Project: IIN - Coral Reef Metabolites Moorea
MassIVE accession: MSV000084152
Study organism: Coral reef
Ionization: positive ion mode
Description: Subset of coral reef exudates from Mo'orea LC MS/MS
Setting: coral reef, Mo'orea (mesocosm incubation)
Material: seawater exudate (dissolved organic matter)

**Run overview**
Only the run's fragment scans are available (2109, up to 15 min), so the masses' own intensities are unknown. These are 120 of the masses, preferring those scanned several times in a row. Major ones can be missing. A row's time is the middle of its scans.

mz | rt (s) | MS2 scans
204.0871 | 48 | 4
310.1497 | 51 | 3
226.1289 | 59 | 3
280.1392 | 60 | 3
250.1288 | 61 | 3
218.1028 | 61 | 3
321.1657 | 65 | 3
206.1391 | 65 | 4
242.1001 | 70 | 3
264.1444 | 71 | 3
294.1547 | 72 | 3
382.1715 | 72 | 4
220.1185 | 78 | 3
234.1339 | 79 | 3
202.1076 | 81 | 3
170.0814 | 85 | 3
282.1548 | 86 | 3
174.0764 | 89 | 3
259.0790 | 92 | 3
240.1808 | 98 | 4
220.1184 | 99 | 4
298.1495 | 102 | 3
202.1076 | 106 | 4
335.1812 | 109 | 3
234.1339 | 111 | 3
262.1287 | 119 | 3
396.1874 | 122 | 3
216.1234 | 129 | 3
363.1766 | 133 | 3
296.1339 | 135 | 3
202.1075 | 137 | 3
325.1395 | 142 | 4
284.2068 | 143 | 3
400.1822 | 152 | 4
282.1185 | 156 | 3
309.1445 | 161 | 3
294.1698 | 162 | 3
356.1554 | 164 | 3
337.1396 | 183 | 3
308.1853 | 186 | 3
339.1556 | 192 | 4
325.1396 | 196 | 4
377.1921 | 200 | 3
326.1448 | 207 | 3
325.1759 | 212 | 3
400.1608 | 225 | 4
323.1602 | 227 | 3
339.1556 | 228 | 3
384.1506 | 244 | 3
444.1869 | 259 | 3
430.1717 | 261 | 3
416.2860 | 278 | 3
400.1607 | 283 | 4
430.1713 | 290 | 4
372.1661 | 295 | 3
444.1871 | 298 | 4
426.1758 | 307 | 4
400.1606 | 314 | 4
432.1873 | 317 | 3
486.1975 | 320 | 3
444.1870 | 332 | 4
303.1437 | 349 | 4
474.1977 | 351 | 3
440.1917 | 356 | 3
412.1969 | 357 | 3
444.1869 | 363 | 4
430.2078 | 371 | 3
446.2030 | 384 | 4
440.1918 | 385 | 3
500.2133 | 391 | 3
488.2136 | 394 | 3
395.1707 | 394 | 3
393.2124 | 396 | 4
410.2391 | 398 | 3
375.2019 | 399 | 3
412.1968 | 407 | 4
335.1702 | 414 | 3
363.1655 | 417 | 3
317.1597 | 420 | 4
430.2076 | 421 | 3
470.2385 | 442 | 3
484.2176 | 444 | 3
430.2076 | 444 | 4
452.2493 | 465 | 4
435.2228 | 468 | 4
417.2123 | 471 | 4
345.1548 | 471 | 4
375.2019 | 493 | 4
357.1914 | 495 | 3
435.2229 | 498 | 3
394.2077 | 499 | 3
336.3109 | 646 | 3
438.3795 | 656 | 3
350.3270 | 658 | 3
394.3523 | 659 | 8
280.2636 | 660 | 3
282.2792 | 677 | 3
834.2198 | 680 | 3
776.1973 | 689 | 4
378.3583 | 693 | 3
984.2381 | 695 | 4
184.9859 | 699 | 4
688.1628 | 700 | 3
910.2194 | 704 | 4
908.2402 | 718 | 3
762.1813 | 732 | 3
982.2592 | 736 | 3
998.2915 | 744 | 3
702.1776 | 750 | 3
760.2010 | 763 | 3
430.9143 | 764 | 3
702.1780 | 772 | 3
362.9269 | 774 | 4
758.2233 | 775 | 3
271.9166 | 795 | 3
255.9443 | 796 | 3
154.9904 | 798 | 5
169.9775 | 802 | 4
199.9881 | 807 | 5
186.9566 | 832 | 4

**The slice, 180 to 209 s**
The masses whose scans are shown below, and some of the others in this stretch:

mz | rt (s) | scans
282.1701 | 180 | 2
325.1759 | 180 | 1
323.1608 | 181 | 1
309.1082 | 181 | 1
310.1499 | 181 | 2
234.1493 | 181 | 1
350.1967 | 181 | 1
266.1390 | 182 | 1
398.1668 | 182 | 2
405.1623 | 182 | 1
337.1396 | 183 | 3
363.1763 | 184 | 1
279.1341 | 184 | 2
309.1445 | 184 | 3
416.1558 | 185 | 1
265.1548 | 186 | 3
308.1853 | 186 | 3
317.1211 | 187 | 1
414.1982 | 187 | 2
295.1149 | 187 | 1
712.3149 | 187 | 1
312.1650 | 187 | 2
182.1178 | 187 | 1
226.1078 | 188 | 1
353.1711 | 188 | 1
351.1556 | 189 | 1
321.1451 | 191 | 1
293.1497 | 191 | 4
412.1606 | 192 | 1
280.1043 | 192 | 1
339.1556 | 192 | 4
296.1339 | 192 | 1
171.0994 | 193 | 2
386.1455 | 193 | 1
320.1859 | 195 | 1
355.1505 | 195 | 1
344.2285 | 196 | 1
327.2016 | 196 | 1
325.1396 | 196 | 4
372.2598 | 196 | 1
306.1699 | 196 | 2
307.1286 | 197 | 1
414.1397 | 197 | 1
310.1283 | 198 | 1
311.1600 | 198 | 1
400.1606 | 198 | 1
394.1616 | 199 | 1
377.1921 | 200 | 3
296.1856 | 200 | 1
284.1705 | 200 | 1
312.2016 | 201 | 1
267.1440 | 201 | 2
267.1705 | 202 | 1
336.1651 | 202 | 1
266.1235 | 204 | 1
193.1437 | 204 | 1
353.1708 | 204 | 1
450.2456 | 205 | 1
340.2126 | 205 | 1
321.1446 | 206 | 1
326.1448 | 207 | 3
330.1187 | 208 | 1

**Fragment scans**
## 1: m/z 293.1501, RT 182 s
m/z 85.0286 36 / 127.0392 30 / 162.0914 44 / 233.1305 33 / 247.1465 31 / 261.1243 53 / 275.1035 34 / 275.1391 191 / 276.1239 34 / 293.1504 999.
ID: Ion formula probably C15H21N2O4+. Possibly formed in the source. Confidence 0.89.
Assigned peaks: 85.0286: C4H5O2+; 127.0392: C6H7O3+; 162.0914: C10H12NO+; 261.1243: C14H17N2O3+ (loss of CH4O); 275.1391: C15H19N2O3+ (loss of H2O); 276.1239: C15H18NO4+ (loss of NH3); 293.1504: precursor

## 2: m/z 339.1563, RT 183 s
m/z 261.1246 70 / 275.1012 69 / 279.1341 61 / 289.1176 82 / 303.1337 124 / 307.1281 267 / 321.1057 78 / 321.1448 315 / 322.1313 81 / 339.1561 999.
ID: The ion is C16H23N2O6+. Confidence 0.94.
Assigned peaks: 261.1246: C14H17N2O3+ (loss of C2H6O3); 279.1341: C14H19N2O4+ (loss of C2H4O2); 289.1176: C15H17N2O4+; 303.1337: C16H19N2O4+ (loss of 2 H2O); 307.1281: C15H19N2O5+ (loss of CH4O); 321.1448: C16H21N2O5+ (loss of H2O); 339.1561: precursor
Candidates for C16H22N2O6 [M+H]+, with the chance of each: Pyriferine b, C=C1CCC(OC)C(=O)C1=C(O)C1(C)NC(=O)CCC(N)C(=O)O1: 0.11; not listed: 0.89

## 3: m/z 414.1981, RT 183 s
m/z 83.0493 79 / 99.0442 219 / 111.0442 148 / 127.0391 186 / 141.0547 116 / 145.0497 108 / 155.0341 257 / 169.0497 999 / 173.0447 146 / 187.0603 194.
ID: Likely formula C16H28O11 ([M+NH4]+, ion C16H32NO11+). Confidence 0.95. Likely class: Organooxygen compounds.
Assigned peaks: 83.0493: C5H7O+; 99.0442: C5H7O2+; 111.0442: C6H7O2+; 127.0391: C6H7O3+; 141.0547: C7H9O3+; 145.0497: C6H9O4+; 155.0341: C7H7O4+; 169.0497: C8H9O4+; 173.0447: C7H9O5+; 187.0603: C8H11O5+

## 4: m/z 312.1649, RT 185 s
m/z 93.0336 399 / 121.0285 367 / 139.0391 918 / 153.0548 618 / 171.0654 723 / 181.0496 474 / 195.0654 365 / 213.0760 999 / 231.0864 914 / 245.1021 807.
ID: Likely formula C12H22O8 ([M+NH4]+, ion C12H26NO8+). Confidence 0.92.
Assigned peaks: 93.0336: C6H5O+; 121.0285: C7H5O2+; 139.0391: C7H7O3+; 153.0548: C8H9O3+; 171.0654: C8H11O4+; 181.0496: C9H9O4+; 195.0654: C10H11O4+; 213.0760: C10H13O5+; 231.0864: C10H15O6+; 245.1021: C11H17O6+

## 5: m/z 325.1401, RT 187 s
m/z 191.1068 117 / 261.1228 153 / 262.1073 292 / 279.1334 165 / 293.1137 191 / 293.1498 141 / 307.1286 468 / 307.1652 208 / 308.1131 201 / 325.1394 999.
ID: The ion is C15H21N2O6+. Confidence 0.99.
Assigned peaks: 191.1068: C12H15O2+; 261.1228: C14H17N2O3+ (loss of CH2O2 + H2O); 262.1073: C14H16NO4+ (loss of CH5NO2); 279.1334: C14H19N2O4+ (loss of CH2O2); 293.1137: C14H17N2O5+ (loss of CH4O); 307.1286: C15H19N2O5+ (loss of H2O); 308.1131: C15H18NO6+ (loss of NH3); 325.1394: precursor

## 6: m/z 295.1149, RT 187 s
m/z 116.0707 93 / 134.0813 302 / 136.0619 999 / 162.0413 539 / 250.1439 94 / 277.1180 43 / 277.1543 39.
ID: Likely formula C11H14N6O4 ([M+H]+, ion C11H15N6O4+). Confidence 0.87.
Assigned peaks: 116.0707: C5H10NO2+; 134.0813: C5H12NO3+; 136.0619: C5H6N5+; 162.0413: C6H4N5O+
Candidates for C11H14N6O4 [M+H]+, with the chance of each: NC(=O)Nc1ncnc2c1ncn2C1CC(O)C(CO)O1: 0.09; O=C(Nc1ncnc2nc[nH]c12)NC1COC(CO)C1O (in silico): 0.03; not listed: 0.88

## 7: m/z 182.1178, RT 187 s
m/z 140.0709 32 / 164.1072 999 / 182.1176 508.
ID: Likely formula C10H15NO2 ([M+H]+, ion C10H16NO2+). Confidence 0.98.
Assigned peaks: 164.1072: C10H14NO+ (loss of H2O); 182.1176: precursor

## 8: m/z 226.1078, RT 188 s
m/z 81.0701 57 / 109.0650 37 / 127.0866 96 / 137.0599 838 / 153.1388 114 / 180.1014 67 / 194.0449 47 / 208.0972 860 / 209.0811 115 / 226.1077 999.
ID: The ion is C11H16NO4+. Confidence 1.00.
Assigned peaks: 81.0701: C6H9+; 109.0650: C7H9O+; 137.0599: C8H9O2+ (loss of C3H7NO2); 180.1014: C10H14NO2+ (loss of CH2O2); 208.0972: C11H14NO3+ (loss of H2O); 209.0811: C11H13O4+ (loss of NH3); 226.1077: precursor

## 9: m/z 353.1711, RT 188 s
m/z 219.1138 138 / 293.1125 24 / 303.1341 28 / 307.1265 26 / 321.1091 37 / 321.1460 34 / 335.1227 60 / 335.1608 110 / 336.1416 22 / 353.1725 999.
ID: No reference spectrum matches. No confident formula. Losses from the precursor: H2O to 335.1608, CH4O to 321.1460.

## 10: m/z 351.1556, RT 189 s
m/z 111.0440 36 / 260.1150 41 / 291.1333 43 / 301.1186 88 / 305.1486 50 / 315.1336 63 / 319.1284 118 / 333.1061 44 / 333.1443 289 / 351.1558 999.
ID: Ion formula probably C17H23N2O6+. Confidence 0.85.
Assigned peaks: 111.0440: C6H7O2+; 260.1150: C14H16N2O3+•; 291.1333: C15H19N2O4+ (loss of C2H4O2); 301.1186: C16H17N2O4+; 315.1336: C17H19N2O4+ (loss of 2 H2O); 319.1284: C16H19N2O5+ (loss of CH4O); 333.1443: C17H21N2O5+ (loss of H2O); 351.1558: precursor

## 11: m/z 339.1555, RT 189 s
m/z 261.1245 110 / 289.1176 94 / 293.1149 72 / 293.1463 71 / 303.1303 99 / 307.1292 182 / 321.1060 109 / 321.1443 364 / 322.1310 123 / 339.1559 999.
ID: The ion is C16H23N2O6+. Confidence 0.94.
Assigned peaks: 261.1245: C14H17N2O3+ (loss of C2H6O3); 289.1176: C15H17N2O4+; 307.1292: C15H19N2O5+ (loss of CH4O); 321.1443: C16H21N2O5+ (loss of H2O); 339.1559: precursor
Candidates for C16H22N2O6 [M+H]+, with the chance of each: Pyriferine b, C=C1CCC(OC)C(=O)C1=C(O)C1(C)NC(=O)CCC(N)C(=O)O1: 0.11; not listed: 0.89

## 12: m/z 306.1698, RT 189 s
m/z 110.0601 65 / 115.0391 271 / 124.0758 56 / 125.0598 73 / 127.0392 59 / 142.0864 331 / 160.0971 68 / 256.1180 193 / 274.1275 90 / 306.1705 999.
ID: The ion is C17H24NO4+. Confidence 0.99.
Assigned peaks: 110.0601: C6H8NO+; 115.0391: C5H7O3+; 124.0758: C7H10NO+; 125.0598: C7H9O2+; 127.0392: C6H7O3+; 142.0864: C7H12NO2+; 160.0971: C7H14NO3+; 306.1705: precursor

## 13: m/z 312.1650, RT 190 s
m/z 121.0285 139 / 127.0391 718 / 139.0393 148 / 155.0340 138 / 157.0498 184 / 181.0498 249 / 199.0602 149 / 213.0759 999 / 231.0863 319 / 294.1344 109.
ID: Likely formula C12H22O8 ([M+NH4]+, ion C12H26NO8+). Confidence 0.90.
Assigned peaks: 121.0285: C7H5O2+; 127.0391: C6H7O3+; 139.0393: C7H7O3+; 155.0340: C7H7O4+; 157.0498: C7H9O4+; 181.0498: C9H9O4+; 199.0602: C9H11O5+; 213.0759: C10H13O5+; 231.0863: C10H15O6+

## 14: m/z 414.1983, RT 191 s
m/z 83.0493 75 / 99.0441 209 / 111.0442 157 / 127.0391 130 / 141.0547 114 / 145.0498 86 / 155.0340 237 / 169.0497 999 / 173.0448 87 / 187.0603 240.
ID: Likely formula C16H28O11 ([M+NH4]+, ion C16H32NO11+). Confidence 0.95.
Assigned peaks: 83.0493: C5H7O+; 99.0441: C5H7O2+; 111.0442: C6H7O2+; 127.0391: C6H7O3+; 141.0547: C7H9O3+; 145.0498: C6H9O4+; 155.0340: C7H7O4+; 169.0497: C8H9O4+; 173.0448: C7H9O5+; 187.0603: C8H11O5+

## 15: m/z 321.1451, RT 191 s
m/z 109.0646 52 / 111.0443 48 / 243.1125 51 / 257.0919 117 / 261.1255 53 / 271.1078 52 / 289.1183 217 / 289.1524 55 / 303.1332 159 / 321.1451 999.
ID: The ion is C16H21N2O5+. Confidence 0.97.
Assigned peaks: 109.0646: C7H9O+; 111.0443: C6H7O2+; 243.1125: C14H15N2O2+ (loss of C2H6O3); 257.0919: C14H13N2O3+; 271.1078: C15H15N2O3+; 289.1183: C15H17N2O4+ (loss of CH4O); 303.1332: C16H19N2O4+ (loss of H2O); 321.1451: precursor

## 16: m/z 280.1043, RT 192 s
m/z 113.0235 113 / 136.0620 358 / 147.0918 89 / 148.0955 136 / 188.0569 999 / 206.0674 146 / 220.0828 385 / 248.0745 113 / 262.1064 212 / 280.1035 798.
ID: Likely formula C11H13N5O4 ([M+H]+, ion C11H14N5O4+). Confidence 0.97.
Assigned peaks: 113.0235: C5H5O3+; 136.0620: C5H6N5+; 147.0918: C9H11N2+; 188.0569: C8H6N5O+ (loss of C3H8O3); 206.0674: C8H8N5O2+ (loss of C3H6O2); 220.0828: C9H10N5O2+ (loss of C2H4O2); 280.1035: precursor
Candidates for C11H13N5O4 [M+H]+, with the chance of each: COC(=O)CC(Nc1ncnc2nc[nH]c12)C(=O)OC (in silico): 0.17; not listed: 0.83

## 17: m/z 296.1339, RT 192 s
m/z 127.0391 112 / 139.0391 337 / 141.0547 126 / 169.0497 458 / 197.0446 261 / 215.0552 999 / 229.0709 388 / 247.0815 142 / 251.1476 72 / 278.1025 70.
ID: Likely formula C11H18O8 ([M+NH4]+, ion C11H22NO8+). Confidence 0.90.
Assigned peaks: 127.0391: C6H7O3+; 139.0391: C7H7O3+; 141.0547: C7H9O3+; 169.0497: C8H9O4+; 197.0446: C9H9O5+; 215.0552: C9H11O6+; 229.0709: C10H13O6+; 247.0815: C10H15O7+

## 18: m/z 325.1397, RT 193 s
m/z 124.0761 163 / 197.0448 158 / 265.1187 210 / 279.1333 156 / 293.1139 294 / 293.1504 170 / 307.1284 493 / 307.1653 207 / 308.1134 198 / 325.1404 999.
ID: The ion is C15H21N2O6+. Confidence 0.95.
Assigned peaks: 124.0761: C7H10NO+; 197.0448: C9H9O5+; 265.1187: C13H17N2O4+ (loss of C2H4O2); 279.1333: C14H19N2O4+ (loss of CH2O2); 293.1139: C14H17N2O5+ (loss of CH4O); 307.1284: C15H19N2O5+ (loss of H2O); 308.1134: C15H18NO6+ (loss of NH3); 325.1404: precursor

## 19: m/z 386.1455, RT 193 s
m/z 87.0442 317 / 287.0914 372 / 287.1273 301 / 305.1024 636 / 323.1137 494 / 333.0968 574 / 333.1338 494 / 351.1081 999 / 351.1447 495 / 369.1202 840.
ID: The ion is C17H24NO9+. Confidence 1.00.
Assigned peaks: 87.0442: C4H7O2+; 287.0914: C16H15O5+; 305.1024: C16H17O6+; 323.1137: C16H19O7+ (loss of CH5NO2); 333.0968: C17H17O7+ (loss of 2 H2O + NH3); 351.1081: C17H19O8+ (loss of H2O + NH3)

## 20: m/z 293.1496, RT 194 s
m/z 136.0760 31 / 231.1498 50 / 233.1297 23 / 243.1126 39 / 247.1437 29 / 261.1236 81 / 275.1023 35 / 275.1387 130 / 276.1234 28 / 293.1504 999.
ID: Ion formula probably C15H21N2O4+. Confidence 0.65.
Assigned peaks: 136.0760: C8H10NO+; 231.1498: C14H19N2O+ (loss of CH2O3); 243.1126: C14H15N2O2+; 247.1437: C14H19N2O2+ (loss of CH2O2); 261.1236: C14H17N2O3+ (loss of CH4O); 275.1387: C15H19N2O3+ (loss of H2O); 276.1234: C15H18NO4+ (loss of NH3); 293.1504: precursor

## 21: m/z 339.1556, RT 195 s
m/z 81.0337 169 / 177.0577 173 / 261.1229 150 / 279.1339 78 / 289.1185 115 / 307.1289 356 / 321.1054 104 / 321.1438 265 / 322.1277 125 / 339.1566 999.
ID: Ion formula probably C16H23N2O6+. Confidence 0.84.
Assigned peaks: 81.0337: C5H5O+; 177.0577: C13H7N+•; 261.1229: C14H17N2O3+ (loss of C2H6O3); 279.1339: C14H19N2O4+ (loss of C2H4O2); 289.1185: C15H17N2O4+; 307.1289: C15H19N2O5+ (loss of CH4O); 321.1438: C16H21N2O5+ (loss of H2O); 322.1277: C16H20NO6+ (loss of NH3); 339.1566: precursor
Candidates for C16H22N2O6 [M+H]+, with the chance of each: Pyriferine b, C=C1CCC(OC)C(=O)C1=C(O)C1(C)NC(=O)CCC(N)C(=O)O1: 0.10; not listed: 0.90

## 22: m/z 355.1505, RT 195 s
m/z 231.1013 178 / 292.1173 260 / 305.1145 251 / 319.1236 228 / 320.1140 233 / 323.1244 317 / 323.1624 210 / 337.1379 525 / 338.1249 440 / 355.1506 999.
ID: The ion is C16H23N2O7+. Confidence 0.91.
Assigned peaks: 231.1013: C14H15O3+; 292.1173: C15H18NO5+ (loss of CH5NO2); 305.1145: C15H17N2O5+; 320.1140: C16H18NO6+ (loss of H2O + NH3); 323.1244: C15H19N2O6+ (loss of CH4O); 338.1249: C16H20NO7+ (loss of NH3); 355.1506: precursor

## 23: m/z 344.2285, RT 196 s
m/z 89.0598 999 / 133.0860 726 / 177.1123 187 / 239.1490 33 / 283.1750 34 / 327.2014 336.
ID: heptaethylene glycol, OCCOCCOCCOCCOCCOCCOCCO; C14H30O8, [M+NH4]+. No standard was run. Confidence 0.96.
Assigned peaks: 89.0598: C4H9O2+; 133.0860: C6H13O3+; 177.1123: C8H17O4+; 327.2014: C14H31O8+ (loss of NH3)
Candidates for C14H30O8 [M+NH4]+, with the chance of each: heptaethylene glycol, OCCOCCOCCOCCOCCOCCOCCO: 0.96; not listed: 0.04

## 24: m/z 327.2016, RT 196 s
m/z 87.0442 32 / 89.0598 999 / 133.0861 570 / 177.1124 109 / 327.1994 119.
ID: Appears at about the same time as scan 23, and together they fit one molecule, C14H30O8, as [M+NH4]+ there and [M+H]+ here. The ion is then C14H31O8+.
Assigned peaks: 89.0598: C4H9O2+; 133.0861: C6H13O3+; 177.1124: C8H17O4+; 327.1994: precursor

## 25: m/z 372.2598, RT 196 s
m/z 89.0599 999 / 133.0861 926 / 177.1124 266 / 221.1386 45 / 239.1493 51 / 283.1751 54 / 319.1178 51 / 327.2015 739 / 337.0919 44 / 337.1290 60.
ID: Likely formula C16H34O8 ([M+NH4]+, ion C16H38NO8+). Confidence 0.96.
Assigned peaks: 89.0599: C4H9O2+; 133.0861: C6H13O3+; 177.1124: C8H17O4+; 239.1493: C10H23O6+; 283.1751: C12H27O7+ (loss of C4H11NO); 327.2015: C14H31O8+ (loss of C2H7N)
Candidates for C16H34O8 [M+NH4]+, with the chance of each: CCOCCOCCOCCOCCOCCOCCOCCO: 0.20; not listed: 0.80

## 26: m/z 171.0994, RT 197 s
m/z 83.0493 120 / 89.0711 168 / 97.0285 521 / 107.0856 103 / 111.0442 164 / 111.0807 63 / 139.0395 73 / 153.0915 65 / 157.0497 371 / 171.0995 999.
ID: Ion formula probably C7H16NaO3+. This ion alone may not settle the call.

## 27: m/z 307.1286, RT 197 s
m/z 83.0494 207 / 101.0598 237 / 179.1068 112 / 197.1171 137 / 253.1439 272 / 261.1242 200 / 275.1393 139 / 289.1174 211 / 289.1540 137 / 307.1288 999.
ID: Ion formula probably C15H19N2O5+. A better scan would help confirm this. Confidence 0.83.
Assigned peaks: 83.0494: C5H7O+; 101.0598: C5H9O2+; 179.1068: C11H15O2+; 197.1171: C11H17O3+; 261.1242: C14H17N2O3+ (loss of CH2O2); 307.1288: precursor

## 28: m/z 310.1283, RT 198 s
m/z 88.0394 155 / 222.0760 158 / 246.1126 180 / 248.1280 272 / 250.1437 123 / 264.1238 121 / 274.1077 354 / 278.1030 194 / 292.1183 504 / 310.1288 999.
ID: The ion is C15H20NO6+. Confidence 1.00.
Assigned peaks: 88.0394: C3H6NO2+; 222.0760: C11H12NO4+ (loss of C4H8O2); 246.1126: C14H16NO3+ (loss of CH2O2 + H2O); 248.1280: C14H18NO3+ (loss of CH2O3); 264.1238: C14H18NO4+ (loss of CH2O2); 274.1077: C15H16NO4+ (loss of 2 H2O); 278.1030: C14H16NO5+ (loss of CH4O); 292.1183: C15H18NO5+ (loss of H2O); 310.1288: precursor

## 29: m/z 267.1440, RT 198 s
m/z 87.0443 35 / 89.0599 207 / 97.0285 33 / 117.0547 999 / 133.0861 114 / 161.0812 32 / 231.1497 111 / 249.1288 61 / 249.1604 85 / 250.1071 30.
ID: Likely formula C11H22O7 ([M+H]+, ion C11H23O7+). Confidence 1.00. Likely class: Carboxylic acids and derivatives.
Assigned peaks: 89.0599: C4H9O2+; 117.0547: C5H9O3+; 133.0861: C6H13O3+
Candidates for C11H22O7 [M+H]+, with the chance of each: COC(=O)COCCOCCOCCOCCO: 0.22; not listed: 0.78

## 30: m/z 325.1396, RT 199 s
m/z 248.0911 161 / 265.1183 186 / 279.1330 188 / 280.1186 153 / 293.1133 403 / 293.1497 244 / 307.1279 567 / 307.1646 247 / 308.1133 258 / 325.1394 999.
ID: The ion is C15H21N2O6+. Confidence 0.94.
Assigned peaks: 248.0911: C13H14NO4+ (loss of C2H7NO2); 265.1183: C13H17N2O4+ (loss of C2H4O2); 280.1186: C14H18NO5+ (loss of CH3NO); 293.1133: C14H17N2O5+ (loss of CH4O); 307.1279: C15H19N2O5+ (loss of H2O); 308.1133: C15H18NO6+ (loss of NH3); 325.1394: precursor

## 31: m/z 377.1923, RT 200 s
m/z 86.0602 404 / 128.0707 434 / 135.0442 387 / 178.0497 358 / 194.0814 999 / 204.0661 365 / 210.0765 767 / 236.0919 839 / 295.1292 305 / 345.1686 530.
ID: Likely formula C16H28N2O8 ([M+H]+, ion C16H29N2O8+). A better scan would help confirm this. Confidence 0.71.
Assigned peaks: 86.0602: C4H8NO+; 128.0707: C6H10NO2+; 135.0442: C8H7O2+; 178.0497: C9H8NO3+; 194.0814: C10H12NO3+; 204.0661: C11H10NO3+; 295.1292: C14H19N2O5+

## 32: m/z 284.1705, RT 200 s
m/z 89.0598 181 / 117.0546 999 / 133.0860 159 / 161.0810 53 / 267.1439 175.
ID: Appears at about the same time as scan 29, and the two masses fit one molecule, C11H22O7, as [M+H]+ there and [M+NH4]+ here. [M+NH4]+ of C11H22O7; best candidate, uncertain: COC(=O)COCCOCCOCCOCCO. Confidence 0.69.
Assigned peaks: 89.0598: C4H9O2+; 117.0546: C5H9O3+; 133.0860: C6H13O3+; 267.1439: C11H23O7+ (loss of NH3)
Candidates for C11H22O7 [M+NH4]+, with the chance of each: COC(=O)COCCOCCOCCOCCO: 0.69; not listed: 0.31

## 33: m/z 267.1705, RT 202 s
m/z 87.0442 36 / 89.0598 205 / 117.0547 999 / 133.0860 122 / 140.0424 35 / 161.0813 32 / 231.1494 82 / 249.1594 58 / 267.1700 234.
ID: Precursor ion composition C14H23N2O3+; no structure assigned.
Assigned peaks: 117.0547: C5H9O3+; 231.1494: C14H19N2O+ (loss of 2 H2O); 249.1594: C14H21N2O2+ (loss of H2O); 267.1700: precursor

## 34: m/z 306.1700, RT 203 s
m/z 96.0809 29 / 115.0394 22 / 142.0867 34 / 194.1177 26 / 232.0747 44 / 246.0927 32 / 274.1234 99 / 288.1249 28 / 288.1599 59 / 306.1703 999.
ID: Ion formula probably C17H24NO4+. A better scan would help confirm this. Confidence 0.90.
Assigned peaks: 96.0809: C6H10N+; 115.0394: C5H7O3+; 142.0867: C7H12NO2+; 194.1177: C11H16NO2+; 288.1599: C17H22NO3+ (loss of H2O); 306.1703: precursor
Candidates for C17H23NO4 [M+H]+, with the chance of each: COC1CC=C2CCN3CCCC4(O)COC(=O)C=C4C23C1: 0.11; COC1CC=C2CCN3CCCC4(CO)OC(=O)C=C4C23C1: 0.10; not listed: 0.79

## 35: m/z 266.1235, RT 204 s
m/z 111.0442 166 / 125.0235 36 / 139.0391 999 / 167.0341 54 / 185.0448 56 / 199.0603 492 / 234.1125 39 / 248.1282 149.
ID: Likely formula C10H16O7 ([M+NH4]+, ion C10H20NO7+). Confidence 0.96.
Assigned peaks: 111.0442: C6H7O2+; 139.0391: C7H7O3+; 167.0341: C8H7O4+; 185.0448: C8H9O5+; 199.0603: C9H11O5+

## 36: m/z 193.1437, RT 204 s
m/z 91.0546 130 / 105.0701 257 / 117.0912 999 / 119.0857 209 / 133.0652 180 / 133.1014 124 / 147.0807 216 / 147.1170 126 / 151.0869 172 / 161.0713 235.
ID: Likely formula C9H20O4 ([M+H]+, ion C9H21O4+). Confidence 0.92.
Assigned peaks: 91.0546: C7H7+; 105.0701: C8H9+; 117.0912: C6H13O2+ (loss of C3H8O2)

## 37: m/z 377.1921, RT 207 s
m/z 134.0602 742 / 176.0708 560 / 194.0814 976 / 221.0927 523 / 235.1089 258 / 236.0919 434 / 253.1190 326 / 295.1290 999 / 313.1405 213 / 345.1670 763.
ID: Likely formula C16H28N2O8 ([M+H]+, ion C16H29N2O8+). Confidence 0.88.
Assigned peaks: 134.0602: C8H8NO+; 176.0708: C10H10NO2+; 194.0814: C10H12NO3+; 295.1290: C14H19N2O5+; 313.1405: C14H21N2O6+; 345.1670: C15H25N2O7+ (loss of CH4O)

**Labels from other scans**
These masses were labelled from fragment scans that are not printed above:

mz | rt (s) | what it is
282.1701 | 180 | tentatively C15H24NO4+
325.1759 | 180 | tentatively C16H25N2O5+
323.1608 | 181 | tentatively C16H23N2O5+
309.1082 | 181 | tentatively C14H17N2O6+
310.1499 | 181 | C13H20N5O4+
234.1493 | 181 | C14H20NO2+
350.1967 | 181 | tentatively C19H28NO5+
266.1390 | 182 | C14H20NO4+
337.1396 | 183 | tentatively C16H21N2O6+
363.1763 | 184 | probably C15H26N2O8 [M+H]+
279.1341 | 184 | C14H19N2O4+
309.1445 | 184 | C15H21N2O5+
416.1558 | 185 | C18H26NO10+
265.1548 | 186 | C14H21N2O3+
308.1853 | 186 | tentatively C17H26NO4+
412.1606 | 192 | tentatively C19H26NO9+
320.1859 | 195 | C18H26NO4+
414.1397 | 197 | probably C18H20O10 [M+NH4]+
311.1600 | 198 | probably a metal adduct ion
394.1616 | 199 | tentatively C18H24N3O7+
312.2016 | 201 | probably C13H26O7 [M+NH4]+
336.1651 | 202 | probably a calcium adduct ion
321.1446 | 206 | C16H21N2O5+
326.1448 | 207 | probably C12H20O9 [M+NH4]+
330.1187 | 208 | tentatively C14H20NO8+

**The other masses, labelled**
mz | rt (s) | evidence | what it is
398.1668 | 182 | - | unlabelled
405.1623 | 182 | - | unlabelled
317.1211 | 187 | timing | probably [M+Na]+ of the molecule that gives 312.1650 (C12H22O8)
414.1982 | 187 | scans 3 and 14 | probably C16H28O11 [M+NH4]+
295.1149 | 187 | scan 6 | probably C11H14N6O4 [M+H]+
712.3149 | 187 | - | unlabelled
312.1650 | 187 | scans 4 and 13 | probably C12H22O8 [M+NH4]+
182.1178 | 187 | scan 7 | probably C10H15NO2 [M+H]+
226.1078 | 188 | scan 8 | C11H16NO4+
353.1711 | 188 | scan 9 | unlabelled
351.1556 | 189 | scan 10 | tentatively C17H23N2O6+
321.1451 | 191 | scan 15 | C16H21N2O5+
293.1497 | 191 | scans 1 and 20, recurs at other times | tentatively C15H21N2O4+ (perhaps background, or a peak's tail)
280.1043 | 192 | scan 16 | probably C11H13N5O4 [M+H]+
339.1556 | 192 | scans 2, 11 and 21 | C16H23N2O6+
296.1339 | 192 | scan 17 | probably C11H18O8 [M+NH4]+
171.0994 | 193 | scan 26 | tentatively C7H16NaO3+
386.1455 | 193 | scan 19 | C17H24NO9+
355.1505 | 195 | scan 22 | C16H23N2O7+
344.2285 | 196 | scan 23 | heptaethylene glycol, C14H30O8 [M+NH4]+, usually a lab contaminant
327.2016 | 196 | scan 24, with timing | probably [M+H]+ of the molecule that gives 344.2285 (heptaethylene glycol), usually a lab contaminant
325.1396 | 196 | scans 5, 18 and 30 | C15H21N2O6+
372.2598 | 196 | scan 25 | probably C16H34O8 [M+NH4]+, in a PEG-type series, so probably a contaminant
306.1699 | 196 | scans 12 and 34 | C17H24NO4+
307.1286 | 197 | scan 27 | tentatively C15H19N2O5+
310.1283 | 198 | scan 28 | C15H20NO6+
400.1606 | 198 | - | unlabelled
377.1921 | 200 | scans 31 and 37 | probably C16H28N2O8 [M+H]+
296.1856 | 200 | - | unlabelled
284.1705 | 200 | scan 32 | tentatively COC(=O)COCCOCCOCCOCCO, C11H22O7 [M+NH4]+, usually a lab contaminant
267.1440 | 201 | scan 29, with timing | probably [M+H]+ of the molecule that gives 284.1705 (tentatively COC(=O)COCCOCCOCCOCCO), usually a lab contaminant
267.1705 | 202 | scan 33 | C14H23N2O3+
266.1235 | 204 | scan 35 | probably C10H16O7 [M+NH4]+
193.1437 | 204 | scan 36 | probably C9H20O4 [M+H]+
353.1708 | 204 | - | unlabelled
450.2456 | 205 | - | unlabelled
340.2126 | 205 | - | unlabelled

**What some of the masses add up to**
- At 187 s, 2 masses probably come from one molecule, C12H22O8: 312.1650 [M+NH4]+ and 317.1211 [M+Na]+.
- At 196 s, 2 masses probably come from one molecule, heptaethylene glycol (C14H30O8), usually a lab contaminant: 344.2285 [M+NH4]+ and 327.2016 [M+H]+.
- At 200 s, 2 masses probably come from one molecule, tentatively COC(=O)COCCOCCOCCOCCO (C11H22O7), usually a lab contaminant: 284.1705 [M+NH4]+ and 267.1440 [M+H]+.